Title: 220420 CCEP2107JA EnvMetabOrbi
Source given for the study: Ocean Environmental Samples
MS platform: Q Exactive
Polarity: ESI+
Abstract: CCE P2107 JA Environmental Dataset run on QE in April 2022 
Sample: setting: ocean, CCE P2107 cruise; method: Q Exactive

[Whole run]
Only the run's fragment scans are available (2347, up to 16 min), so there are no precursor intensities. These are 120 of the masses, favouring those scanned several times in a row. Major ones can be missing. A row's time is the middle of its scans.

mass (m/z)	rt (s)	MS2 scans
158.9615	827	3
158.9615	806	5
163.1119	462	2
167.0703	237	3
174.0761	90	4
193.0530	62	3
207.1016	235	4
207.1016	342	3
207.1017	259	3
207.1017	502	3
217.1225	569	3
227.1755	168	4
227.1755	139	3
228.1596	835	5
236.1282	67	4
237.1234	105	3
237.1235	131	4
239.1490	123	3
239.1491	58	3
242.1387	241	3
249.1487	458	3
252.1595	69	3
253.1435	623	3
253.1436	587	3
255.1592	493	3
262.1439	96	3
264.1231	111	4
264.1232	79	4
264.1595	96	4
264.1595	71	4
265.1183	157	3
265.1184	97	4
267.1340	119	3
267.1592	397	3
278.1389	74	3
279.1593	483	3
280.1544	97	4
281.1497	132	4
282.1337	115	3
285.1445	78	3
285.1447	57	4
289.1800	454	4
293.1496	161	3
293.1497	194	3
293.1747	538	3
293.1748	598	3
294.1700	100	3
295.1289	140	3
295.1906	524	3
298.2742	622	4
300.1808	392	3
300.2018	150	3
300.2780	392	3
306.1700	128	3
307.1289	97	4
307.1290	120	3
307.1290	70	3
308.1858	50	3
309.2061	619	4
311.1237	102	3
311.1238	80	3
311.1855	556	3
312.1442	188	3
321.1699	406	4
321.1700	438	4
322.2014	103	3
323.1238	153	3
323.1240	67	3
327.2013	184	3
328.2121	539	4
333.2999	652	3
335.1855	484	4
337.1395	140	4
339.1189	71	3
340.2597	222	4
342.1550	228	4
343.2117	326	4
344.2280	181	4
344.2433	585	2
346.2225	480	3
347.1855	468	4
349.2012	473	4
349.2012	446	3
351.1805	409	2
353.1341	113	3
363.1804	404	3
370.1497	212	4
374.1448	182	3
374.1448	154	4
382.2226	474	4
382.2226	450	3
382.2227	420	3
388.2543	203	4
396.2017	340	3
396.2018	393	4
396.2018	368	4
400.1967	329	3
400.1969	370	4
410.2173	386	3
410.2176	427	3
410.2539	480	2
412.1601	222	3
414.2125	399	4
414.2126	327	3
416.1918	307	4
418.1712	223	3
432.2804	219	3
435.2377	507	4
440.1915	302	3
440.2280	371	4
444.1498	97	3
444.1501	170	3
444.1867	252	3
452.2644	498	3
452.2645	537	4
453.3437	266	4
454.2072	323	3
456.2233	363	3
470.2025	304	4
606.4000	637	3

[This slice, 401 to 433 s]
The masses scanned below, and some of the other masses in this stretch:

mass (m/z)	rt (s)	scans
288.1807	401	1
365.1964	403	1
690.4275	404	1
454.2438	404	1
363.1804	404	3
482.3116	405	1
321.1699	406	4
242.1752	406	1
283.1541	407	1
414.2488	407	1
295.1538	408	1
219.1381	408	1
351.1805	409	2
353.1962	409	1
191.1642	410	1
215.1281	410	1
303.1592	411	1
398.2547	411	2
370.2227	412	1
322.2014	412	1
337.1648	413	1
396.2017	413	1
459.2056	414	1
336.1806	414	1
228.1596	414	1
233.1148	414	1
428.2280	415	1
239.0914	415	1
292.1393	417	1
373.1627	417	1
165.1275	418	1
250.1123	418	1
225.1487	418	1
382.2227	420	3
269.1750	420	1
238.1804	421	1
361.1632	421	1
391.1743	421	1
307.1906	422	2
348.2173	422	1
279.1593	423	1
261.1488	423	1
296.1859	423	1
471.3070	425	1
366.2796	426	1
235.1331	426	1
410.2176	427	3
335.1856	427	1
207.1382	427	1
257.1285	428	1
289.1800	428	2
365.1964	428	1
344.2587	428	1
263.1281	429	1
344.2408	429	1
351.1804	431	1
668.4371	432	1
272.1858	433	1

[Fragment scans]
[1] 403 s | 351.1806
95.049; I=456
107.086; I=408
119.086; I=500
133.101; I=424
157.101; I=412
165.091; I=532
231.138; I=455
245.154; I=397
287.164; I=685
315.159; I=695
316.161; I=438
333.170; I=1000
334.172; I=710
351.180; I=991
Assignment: Ion C19H27O6+, likely [M+H]+ of C19H26O6; structure open.
Annotated peaks:
95.049 C6H7O+
107.086 C8H11+
119.086 C9H11+
133.101 C10H13+
157.101 C12H13+
165.091 C10H13O2+
231.138 C15H19O2+
245.154 C16H21O2+
287.164 C18H23O3+ (CH2O2 + H2O lost)
315.159 C19H23O4+ (2 H2O lost)
333.170 C19H25O5+ (H2O lost)
351.180 C19H27O6+ (precursor)

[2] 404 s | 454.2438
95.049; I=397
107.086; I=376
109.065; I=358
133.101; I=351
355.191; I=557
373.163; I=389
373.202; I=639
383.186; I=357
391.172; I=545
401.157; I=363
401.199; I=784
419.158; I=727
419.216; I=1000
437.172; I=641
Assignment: Ion C23H36NO8+, likely [M+NH4]+ of C23H32O8; structure open.
Annotated peaks:
95.049 C6H7O+
107.086 C8H11+
109.065 C7H9O+
133.101 C10H13+
355.191 C22H27O4+
373.202 C22H29O5+
383.186 C23H27O5+

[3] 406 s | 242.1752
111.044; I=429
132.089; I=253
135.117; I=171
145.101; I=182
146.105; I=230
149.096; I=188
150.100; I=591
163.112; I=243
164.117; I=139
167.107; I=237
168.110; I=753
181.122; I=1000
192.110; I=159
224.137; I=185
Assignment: Composition C13H24NO3+; not identified further. A better scan would help confirm this.
Annotated peaks:
111.044 C6H7O2+
135.117 C10H15+
145.101 C11H13+
149.096 C10H13O+
163.112 C11H15O+
167.107 C10H15O2+ (C3H9NO lost)
181.122 C11H17O2+ (C2H7NO lost)

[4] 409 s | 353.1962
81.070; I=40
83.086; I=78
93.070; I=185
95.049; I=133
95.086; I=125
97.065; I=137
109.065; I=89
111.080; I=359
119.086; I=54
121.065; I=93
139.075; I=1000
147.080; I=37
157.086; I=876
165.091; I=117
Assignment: Ion C19H29O6+, likely [M+H]+ of C19H28O6; structure open.
Annotated peaks:
81.070 C6H9+
83.086 C6H11+
93.070 C7H9+
95.049 C6H7O+
95.086 C7H11+
97.065 C6H9O+
109.065 C7H9O+
111.080 C7H11O+
119.086 C9H11+
121.065 C8H9O+
139.075 C8H11O2+
157.086 C8H13O3+
165.091 C10H13O2+

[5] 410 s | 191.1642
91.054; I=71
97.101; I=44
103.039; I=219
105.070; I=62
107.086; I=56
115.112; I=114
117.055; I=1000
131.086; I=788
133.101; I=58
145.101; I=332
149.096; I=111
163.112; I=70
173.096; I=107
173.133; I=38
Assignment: Ion formula probably C10H23O3+. Much of the strong signal is not assigned to this ion.

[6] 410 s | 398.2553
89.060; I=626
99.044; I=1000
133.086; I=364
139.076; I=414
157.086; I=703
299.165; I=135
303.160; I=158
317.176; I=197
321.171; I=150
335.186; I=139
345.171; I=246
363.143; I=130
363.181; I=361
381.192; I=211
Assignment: By mass alone: 157.086 C8H13O3+, 139.076 C8H11O2+, 133.086 C6H13O3+, 99.044 C5H7O2+, 89.060 C4H9O2+. No formula scored well. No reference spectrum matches.

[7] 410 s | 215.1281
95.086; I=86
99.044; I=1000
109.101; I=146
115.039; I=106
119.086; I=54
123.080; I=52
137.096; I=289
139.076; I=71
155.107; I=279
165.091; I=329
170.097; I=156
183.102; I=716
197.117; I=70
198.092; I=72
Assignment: Composition C11H19O4+; not identified further. Class: Keto acids and derivatives.
Annotated peaks:
95.086 C7H11+
99.044 C5H7O2+
109.101 C8H13+
115.039 C5H7O3+
119.086 C9H11+
123.080 C8H11O+ (C3H8O3 lost)
137.096 C9H13O+ (C2H6O3 lost)
139.076 C8H11O2+ (C3H8O2 lost)
155.107 C9H15O2+ (C2H4O2 lost)
165.091 C10H13O2+
183.102 C10H15O3+ (CH4O lost)
197.117 C11H17O3+ (H2O lost)

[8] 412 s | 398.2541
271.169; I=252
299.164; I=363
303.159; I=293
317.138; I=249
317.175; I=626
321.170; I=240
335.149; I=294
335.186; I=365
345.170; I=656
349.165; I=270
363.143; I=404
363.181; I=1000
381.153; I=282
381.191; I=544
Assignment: Ion formula probably C21H36NO6+. This ion alone may not settle the call. Much of the strong signal is not assigned to this ion.

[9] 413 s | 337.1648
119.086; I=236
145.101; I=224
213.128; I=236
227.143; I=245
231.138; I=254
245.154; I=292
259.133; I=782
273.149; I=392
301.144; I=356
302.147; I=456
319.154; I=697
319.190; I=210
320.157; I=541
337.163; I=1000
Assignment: Ion C18H25O6+, likely [M+H]+ of C18H24O6; structure open.
Annotated peaks:
119.086 C9H11+
145.101 C11H13+
213.128 C15H17O+
227.143 C16H19O+
231.138 C15H19O2+
245.154 C16H21O2+ (C2H4O4 lost)
259.133 C16H19O3+ (C2H6O3 lost)
273.149 C17H21O3+ (CH2O2 + H2O lost)
301.144 C18H21O4+ (2 H2O lost)
319.154 C18H23O5+ (H2O lost)
337.163 C18H25O6+ (precursor)

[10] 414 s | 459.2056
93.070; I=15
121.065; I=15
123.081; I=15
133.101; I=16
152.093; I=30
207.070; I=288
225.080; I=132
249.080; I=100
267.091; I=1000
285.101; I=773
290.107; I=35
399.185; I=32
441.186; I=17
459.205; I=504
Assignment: Ion formula probably C21H32NO10+. What was isolated is the M+1 isotope of that ion.

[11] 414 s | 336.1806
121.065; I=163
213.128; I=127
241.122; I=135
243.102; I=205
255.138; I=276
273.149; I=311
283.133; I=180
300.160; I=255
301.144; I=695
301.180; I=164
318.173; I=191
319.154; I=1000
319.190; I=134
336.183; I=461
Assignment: Composition C18H26NO5+; not identified further.
Annotated peaks:
121.065 C8H9O+
213.128 C15H17O+
241.122 C16H17O2+
243.102 C15H15O3+
255.138 C17H19O2+
273.149 C17H21O3+ (CH5NO2 lost)
283.133 C18H19O3+ (2 H2O + NH3 lost)
300.160 C18H22NO3+ (2 H2O lost)
301.144 C18H21O4+ (H2O + NH3 lost)
319.154 C18H23O5+ (NH3 lost)
336.183 C18H26NO5+ (precursor)

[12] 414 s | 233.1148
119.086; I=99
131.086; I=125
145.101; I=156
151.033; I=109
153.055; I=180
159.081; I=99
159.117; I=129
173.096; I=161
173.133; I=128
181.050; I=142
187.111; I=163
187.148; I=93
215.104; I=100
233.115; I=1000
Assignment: Ion C12H18NaO3+, likely [M+Na]+ of C12H18O3; structure open. A better scan would help confirm this.
Annotated peaks:
119.086 C9H11+
131.086 C10H11+
145.101 C11H13+
153.055 C8H9O3+ (C4H9Na lost)
159.081 C11H11O+
159.117 C12H15+
173.096 C12H13O+
215.104 C12H16NaO2+ (H2O lost)
233.115 C12H18NaO3+ (precursor)

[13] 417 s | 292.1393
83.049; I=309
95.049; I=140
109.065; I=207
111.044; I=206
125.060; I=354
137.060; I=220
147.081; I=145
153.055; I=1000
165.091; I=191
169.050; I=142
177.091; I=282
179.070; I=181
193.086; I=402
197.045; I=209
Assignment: Ion C12H22NO7+, likely [M+NH4]+ of C12H18O7; structure open.
Annotated peaks:
83.049 C5H7O+
95.049 C6H7O+
109.065 C7H9O+
111.044 C6H7O2+
125.060 C7H9O2+
137.060 C8H9O2+
147.081 C10H11O+
153.055 C8H9O3+
165.091 C10H13O2+
177.091 C11H13O2+
179.070 C10H11O3+
193.086 C11H13O3+
197.045 C9H9O5+

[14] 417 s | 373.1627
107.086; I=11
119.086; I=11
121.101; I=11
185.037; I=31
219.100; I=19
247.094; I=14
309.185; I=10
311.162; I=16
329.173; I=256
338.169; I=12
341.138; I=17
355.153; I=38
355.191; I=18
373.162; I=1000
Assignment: Ion C19H26NaO6+, likely [M+Na]+ of C19H26O6; structure open.
Annotated peaks:
107.086 C8H11+
119.086 C9H11+
121.101 C9H13+
219.100 C11H16NaO3+
247.094 C12H16NaO4+
311.162 C18H24NaO3+ (CH2O3 lost)
329.173 C18H26NaO4+ (CO2 lost)
355.153 C19H24NaO5+ (H2O lost)
373.162 C19H26NaO6+ (precursor)

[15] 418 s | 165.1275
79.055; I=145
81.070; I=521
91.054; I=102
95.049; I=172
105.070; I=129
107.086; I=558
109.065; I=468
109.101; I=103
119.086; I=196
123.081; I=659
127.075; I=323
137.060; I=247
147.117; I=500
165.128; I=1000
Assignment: Composition C11H17O+; not identified further.
Annotated peaks:
79.055 C6H7+ (C5H10O lost)
81.070 C6H9+ (C5H8O lost)
91.054 C7H7+ (C4H10O lost)
95.049 C6H7O+ (C5H10 lost)
105.070 C8H9+ (C3H8O lost)
107.086 C8H11+ (C3H6O lost)
109.065 C7H9O+ (C4H8 lost)
109.101 C8H13+ (C3H4O lost)
119.086 C9H11+ (C2H6O lost)
123.081 C8H11O+ (C3H6 lost)
147.117 C11H15+ (H2O lost)
165.128 C11H17O+ (precursor)
Chance of each structure for C11H16O [M+H]+:
0.16 Jasmone, CCC=CCC1=C(C)CCC1=O
0.84 not listed

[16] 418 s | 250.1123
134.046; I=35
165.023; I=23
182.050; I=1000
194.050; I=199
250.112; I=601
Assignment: [M+H]+ of C11H15N5S; best candidate, uncertain: N-(3-methylbut-2-enyl)-2-methylsulfanyl-7H-purin-6-amine, CSc1nc(NCC=C(C)C)c2[nH]cnc2n1.
Annotated peaks:
182.050 C6H8N5S+ (C5H8 lost)
194.050 C7H8N5S+ (C4H8 lost)
250.112 C11H16N5S+ (precursor)
Chance of each structure for C11H15N5S [M+H]+:
0.61 N-(3-methylbut-2-enyl)-2-methylsulfanyl-7H-purin-6-amine, CSc1nc(NCC=C(C)C)c2[nH]cnc2n1
0.39 not listed

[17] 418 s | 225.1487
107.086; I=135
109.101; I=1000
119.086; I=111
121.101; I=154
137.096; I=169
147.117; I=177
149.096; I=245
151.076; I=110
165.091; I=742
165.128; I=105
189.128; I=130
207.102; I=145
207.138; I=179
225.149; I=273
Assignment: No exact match. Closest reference: 7-methylidene-10-oxo-4-propan-2-ylundec-5-enoic acid, C=C(C=CC(CCC(=O)O)C(C)C)CCC(C)=O ([M+H]+ 253.1798), shifted by -28.0313 (-C2H4). That gives C13H20O3 ([M+H]+). The link is tentative.
Annotated peaks:
107.086 C8H11+
109.101 C8H13+
119.086 C9H11+
121.101 C9H13+
137.096 C9H13O+ (C4H8O2 lost)
147.117 C11H15+ (C2H6O3 lost)
149.096 C10H13O+ (C3H8O2 lost)
151.076 C9H11O2+ (C4H10O lost)
165.091 C10H13O2+ (C3H8O lost)
165.128 C11H17O+ (C2H4O2 lost)
189.128 C13H17O+ (2 H2O lost)
207.138 C13H19O2+ (H2O lost)
225.149 C13H21O3+ (precursor)

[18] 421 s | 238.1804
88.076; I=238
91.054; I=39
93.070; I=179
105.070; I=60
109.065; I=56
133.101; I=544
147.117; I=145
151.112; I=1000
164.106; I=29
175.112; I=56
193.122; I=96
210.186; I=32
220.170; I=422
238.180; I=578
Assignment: Ion C14H24NO2+, likely [M+H]+ of C14H23NO2; structure open.
Annotated peaks:
88.076 C4H10NO+
93.070 C7H9+
105.070 C8H9+
109.065 C7H9O+
133.101 C10H13+
147.117 C11H15+ (C3H9NO2 lost)
151.112 C10H15O+ (C4H9NO lost)
175.112 C12H15O+
193.122 C12H17O2+ (C2H7N lost)
220.170 C14H22NO+ (H2O lost)
238.180 C14H24NO2+ (precursor)

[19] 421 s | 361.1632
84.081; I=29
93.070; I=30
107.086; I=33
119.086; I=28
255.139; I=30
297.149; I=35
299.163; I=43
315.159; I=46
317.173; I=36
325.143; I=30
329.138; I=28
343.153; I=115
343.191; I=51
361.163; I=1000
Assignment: Losses from the precursor: H2O to 343.153, 2 H2O to 325.143, CO2 to 317.173, CH2O2 to 315.159. By mass alone: 119.086 C9H11+, 107.086 C8H11+, 93.070 C7H9+, 84.081 C5H10N+. No formula scored well. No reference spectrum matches.

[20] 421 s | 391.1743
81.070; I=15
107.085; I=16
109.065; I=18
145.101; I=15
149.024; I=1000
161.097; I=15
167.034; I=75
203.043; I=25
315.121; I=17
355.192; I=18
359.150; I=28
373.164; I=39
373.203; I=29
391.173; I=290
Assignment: Ion C21H27O7+, likely [M+H]+ of C21H26O7; structure open.
Annotated peaks:
149.024 C8H5O3+
167.034 C8H7O4+
391.173 C21H27O7+ (precursor)

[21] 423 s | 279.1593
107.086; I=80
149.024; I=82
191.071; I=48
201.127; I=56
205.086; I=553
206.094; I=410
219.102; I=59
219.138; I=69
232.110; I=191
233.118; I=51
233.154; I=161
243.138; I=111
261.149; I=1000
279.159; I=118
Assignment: Composition C16H23O4+; not identified further.
Annotated peaks:
107.086 C8H11+
149.024 C8H5O3+
191.071 C11H11O3+ (C5H12O lost)
201.127 C14H17O+ (C2H6O3 lost)
205.086 C12H13O3+ (C4H10O lost)
206.094 C12H14O3+•
219.102 C13H15O3+ (C3H8O lost)
219.138 C14H19O2+ (C2H4O2 lost)
232.110 C14H16O3+•
233.118 C14H17O3+ (C2H6O lost)
233.154 C15H21O2+ (CH2O2 lost)
243.138 C16H19O2+ (2 H2O lost)
261.149 C16H21O3+ (H2O lost)
279.159 C16H23O4+ (precursor)

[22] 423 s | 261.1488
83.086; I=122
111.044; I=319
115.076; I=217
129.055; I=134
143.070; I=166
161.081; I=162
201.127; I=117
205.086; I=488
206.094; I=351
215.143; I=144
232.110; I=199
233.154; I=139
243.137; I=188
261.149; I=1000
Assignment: Composition C16H21O3+; not identified further.
Annotated peaks:
83.086 C6H11+
111.044 C6H7O2+
115.076 C6H11O2+
129.055 C6H9O3+
143.070 C7H11O3+
201.127 C14H17O+ (C2H4O2 lost)
205.086 C12H13O3+ (C4H8 lost)
206.094 C12H14O3+•
215.143 C15H19O+ (CH2O2 lost)
232.110 C14H16O3+•
233.154 C15H21O2+ (CO lost)
261.149 C16H21O3+ (precursor)

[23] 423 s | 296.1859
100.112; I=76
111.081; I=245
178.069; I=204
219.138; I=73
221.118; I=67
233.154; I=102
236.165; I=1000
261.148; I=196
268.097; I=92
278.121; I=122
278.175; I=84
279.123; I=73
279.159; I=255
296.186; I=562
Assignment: Composition C16H26NO4+; not identified further.
Annotated peaks:
100.112 C6H14N+
111.081 C7H11O+
219.138 C14H19O2+ (C2H7NO2 lost)
221.118 C13H17O3+ (C3H9NO lost)
233.154 C15H21O2+ (CH5NO2 lost)
236.165 C14H22NO2+ (C2H4O2 lost)
261.148 C16H21O3+ (H2O + NH3 lost)
278.175 C16H24NO3+ (H2O lost)
279.159 C16H23O4+ (NH3 lost)
296.186 C16H26NO4+ (precursor)

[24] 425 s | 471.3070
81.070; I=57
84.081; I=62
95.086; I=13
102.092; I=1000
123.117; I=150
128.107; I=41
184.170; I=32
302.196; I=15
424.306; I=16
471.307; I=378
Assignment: Ion formula probably C24H43N2O7+.
Annotated peaks:
81.070 C6H9+
84.081 C5H10N+
102.092 C5H12NO+
123.117 C9H15+
128.107 C7H14NO+
471.307 C24H43N2O7+ (precursor)

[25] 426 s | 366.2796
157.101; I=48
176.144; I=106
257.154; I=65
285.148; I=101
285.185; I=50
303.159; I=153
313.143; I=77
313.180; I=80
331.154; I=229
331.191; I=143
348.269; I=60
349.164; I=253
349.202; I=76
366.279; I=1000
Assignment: Losses from the precursor: H2O to 348.269. By mass alone: 157.101 C12H13+. No formula scored well. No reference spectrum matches.

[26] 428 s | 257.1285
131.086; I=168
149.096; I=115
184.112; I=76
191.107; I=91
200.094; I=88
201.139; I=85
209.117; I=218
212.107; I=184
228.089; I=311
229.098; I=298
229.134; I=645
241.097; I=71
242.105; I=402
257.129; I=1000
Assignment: Composition C15H17N2O2+; not identified further.
Annotated peaks:
131.086 C10H11+
149.096 C10H13O+
184.112 C13H14N+ (C2H3NO2 lost)
191.107 C12H15O2+ (C3H2N2 lost)
200.094 C12H12N2O+•
201.139 C13H17N2+ (C2O2 lost)
212.107 C14H14NO+ (CH3NO lost)
228.089 C13H12N2O2+•
229.134 C14H17N2O+ (CO lost)
241.097 C14H13N2O2+ (CH4 lost)
242.105 C14H14N2O2+•
257.129 C15H17N2O2+ (precursor)

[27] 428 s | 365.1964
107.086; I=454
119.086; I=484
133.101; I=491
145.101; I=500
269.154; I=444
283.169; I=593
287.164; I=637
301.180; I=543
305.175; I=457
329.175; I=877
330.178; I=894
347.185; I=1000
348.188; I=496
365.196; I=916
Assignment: Composition C20H29O6+; not identified further.
Annotated peaks:
107.086 C8H11+
119.086 C9H11+
133.101 C10H13+
145.101 C11H13+
269.154 C18H21O2+
283.169 C19H23O2+
287.164 C18H23O3+ (C2H6O3 lost)
301.180 C19H25O3+ (CH2O2 + H2O lost)
305.175 C18H25O4+ (C2H4O2 lost)
329.175 C20H25O4+ (2 H2O lost)
347.185 C20H27O5+ (H2O lost)
365.196 C20H29O6+ (precursor)

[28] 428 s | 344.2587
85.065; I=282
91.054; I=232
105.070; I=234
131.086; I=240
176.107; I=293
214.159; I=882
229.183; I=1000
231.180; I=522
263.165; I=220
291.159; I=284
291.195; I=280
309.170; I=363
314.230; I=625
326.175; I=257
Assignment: Ion C22H34NO2+, likely [M+H]+ of C22H33NO2; structure open.
Annotated peaks:
85.065 C5H9O+
91.054 C7H7+
105.070 C8H9+
131.086 C10H11+
176.107 C11H14NO+
214.159 C15H20N+
229.183 C16H23N+•

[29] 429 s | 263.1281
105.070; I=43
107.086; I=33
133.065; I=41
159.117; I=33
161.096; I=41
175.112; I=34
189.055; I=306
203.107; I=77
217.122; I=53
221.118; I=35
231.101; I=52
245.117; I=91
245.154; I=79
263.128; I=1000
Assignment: Composition C15H19O4+; not identified further.
Annotated peaks:
105.070 C8H9+
107.086 C8H11+
133.065 C9H9O+
159.117 C12H15+
161.096 C11H13O+
175.112 C12H15O+ (C3H4O3 lost)
189.055 C11H9O3+ (C4H10O lost)
203.107 C13H15O2+ (C2H4O2 lost)
217.122 C14H17O2+ (CH2O2 lost)
221.118 C13H17O3+ (C2H2O lost)
231.101 C14H15O3+ (CH4O lost)
245.117 C15H17O3+ (H2O lost)
263.128 C15H19O4+ (precursor)

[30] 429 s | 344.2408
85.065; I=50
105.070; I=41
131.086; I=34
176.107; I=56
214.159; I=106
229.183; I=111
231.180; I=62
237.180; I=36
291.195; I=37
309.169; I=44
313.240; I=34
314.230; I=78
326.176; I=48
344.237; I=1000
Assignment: Losses from the precursor: CH2O to 314.230. By mass alone: 131.086 C10H11+, 105.070 C8H9+, 85.065 C5H9O+. No formula scored well. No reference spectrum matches.

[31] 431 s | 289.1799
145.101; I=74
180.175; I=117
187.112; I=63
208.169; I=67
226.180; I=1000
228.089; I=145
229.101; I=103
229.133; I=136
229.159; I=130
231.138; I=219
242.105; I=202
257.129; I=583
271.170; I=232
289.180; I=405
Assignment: Ion formula probably C18H25O3+. Much of the strong signal is not assigned to this ion.

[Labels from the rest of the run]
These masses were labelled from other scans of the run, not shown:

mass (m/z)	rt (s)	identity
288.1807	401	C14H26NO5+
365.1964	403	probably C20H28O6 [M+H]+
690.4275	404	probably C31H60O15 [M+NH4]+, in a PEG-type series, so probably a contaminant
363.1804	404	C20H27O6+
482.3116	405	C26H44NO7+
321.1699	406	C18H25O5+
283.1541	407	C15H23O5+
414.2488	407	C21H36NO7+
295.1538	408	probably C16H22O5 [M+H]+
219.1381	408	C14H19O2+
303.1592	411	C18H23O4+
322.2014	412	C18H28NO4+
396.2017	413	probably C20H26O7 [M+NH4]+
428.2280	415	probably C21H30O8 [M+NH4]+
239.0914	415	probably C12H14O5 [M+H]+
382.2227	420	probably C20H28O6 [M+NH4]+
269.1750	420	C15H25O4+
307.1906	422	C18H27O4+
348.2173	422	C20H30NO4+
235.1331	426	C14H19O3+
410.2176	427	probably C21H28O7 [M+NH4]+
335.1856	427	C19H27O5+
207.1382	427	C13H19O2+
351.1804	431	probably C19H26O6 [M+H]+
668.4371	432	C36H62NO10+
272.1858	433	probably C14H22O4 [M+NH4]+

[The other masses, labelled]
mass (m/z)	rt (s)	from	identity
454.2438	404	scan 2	probably C23H32O8 [M+NH4]+
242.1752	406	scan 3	probably C13H24NO3+
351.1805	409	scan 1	probably C19H26O6 [M+H]+
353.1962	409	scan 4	probably C19H28O6 [M+H]+
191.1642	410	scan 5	tentatively C10H23O3+ (the spectrum may be mixed)
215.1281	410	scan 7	C11H19O4+
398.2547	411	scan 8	tentatively C21H36NO6+ (the spectrum may be mixed)
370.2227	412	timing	probably [M+NH4]+ of the molecule that gives 353.1962 (C19H28O6)
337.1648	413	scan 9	probably C18H24O6 [M+H]+
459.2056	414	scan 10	perhaps an isotope peak of C21H32NO10+
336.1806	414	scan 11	C18H26NO5+
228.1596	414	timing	probably [M+NH4]+ of the molecule that gives 233.1148 (C12H18O3)
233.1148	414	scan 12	probably C12H18O3 [M+Na]+
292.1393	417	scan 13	probably C12H18O7 [M+NH4]+
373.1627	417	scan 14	probably C19H26O6 [M+Na]+
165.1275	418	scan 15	C11H17O+
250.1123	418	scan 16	tentatively N-(3-methylbut-2-enyl)-2-methylsulfanyl-7H-purin-6-amine, C11H15N5S [M+H]+
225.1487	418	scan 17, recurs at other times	probably C13H20O3 [M+H]+ (perhaps background, or a peak's tail)
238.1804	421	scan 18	probably C14H23NO2 [M+H]+
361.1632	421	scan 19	unlabelled
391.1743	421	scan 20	probably C21H26O7 [M+H]+
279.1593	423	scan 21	C16H23O4+
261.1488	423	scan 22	C16H21O3+
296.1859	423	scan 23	C16H26NO4+
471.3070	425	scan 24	tentatively C24H43N2O7+
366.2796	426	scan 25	unlabelled
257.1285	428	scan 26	C15H17N2O2+
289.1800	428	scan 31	tentatively C18H25O3+ (the spectrum may be mixed)
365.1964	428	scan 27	C20H29O6+
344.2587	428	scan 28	probably C22H33NO2 [M+H]+
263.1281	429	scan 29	C15H19O4+
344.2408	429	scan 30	unlabelled

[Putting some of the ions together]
- At 409 s, 2 masses probably come from one molecule, C19H28O6: 353.1962 [M+H]+ and 370.2227 [M+NH4]+.
- At 414 s, 2 masses probably come from one molecule, C12H18O3: 233.1148 [M+Na]+ and 228.1596 [M+NH4]+.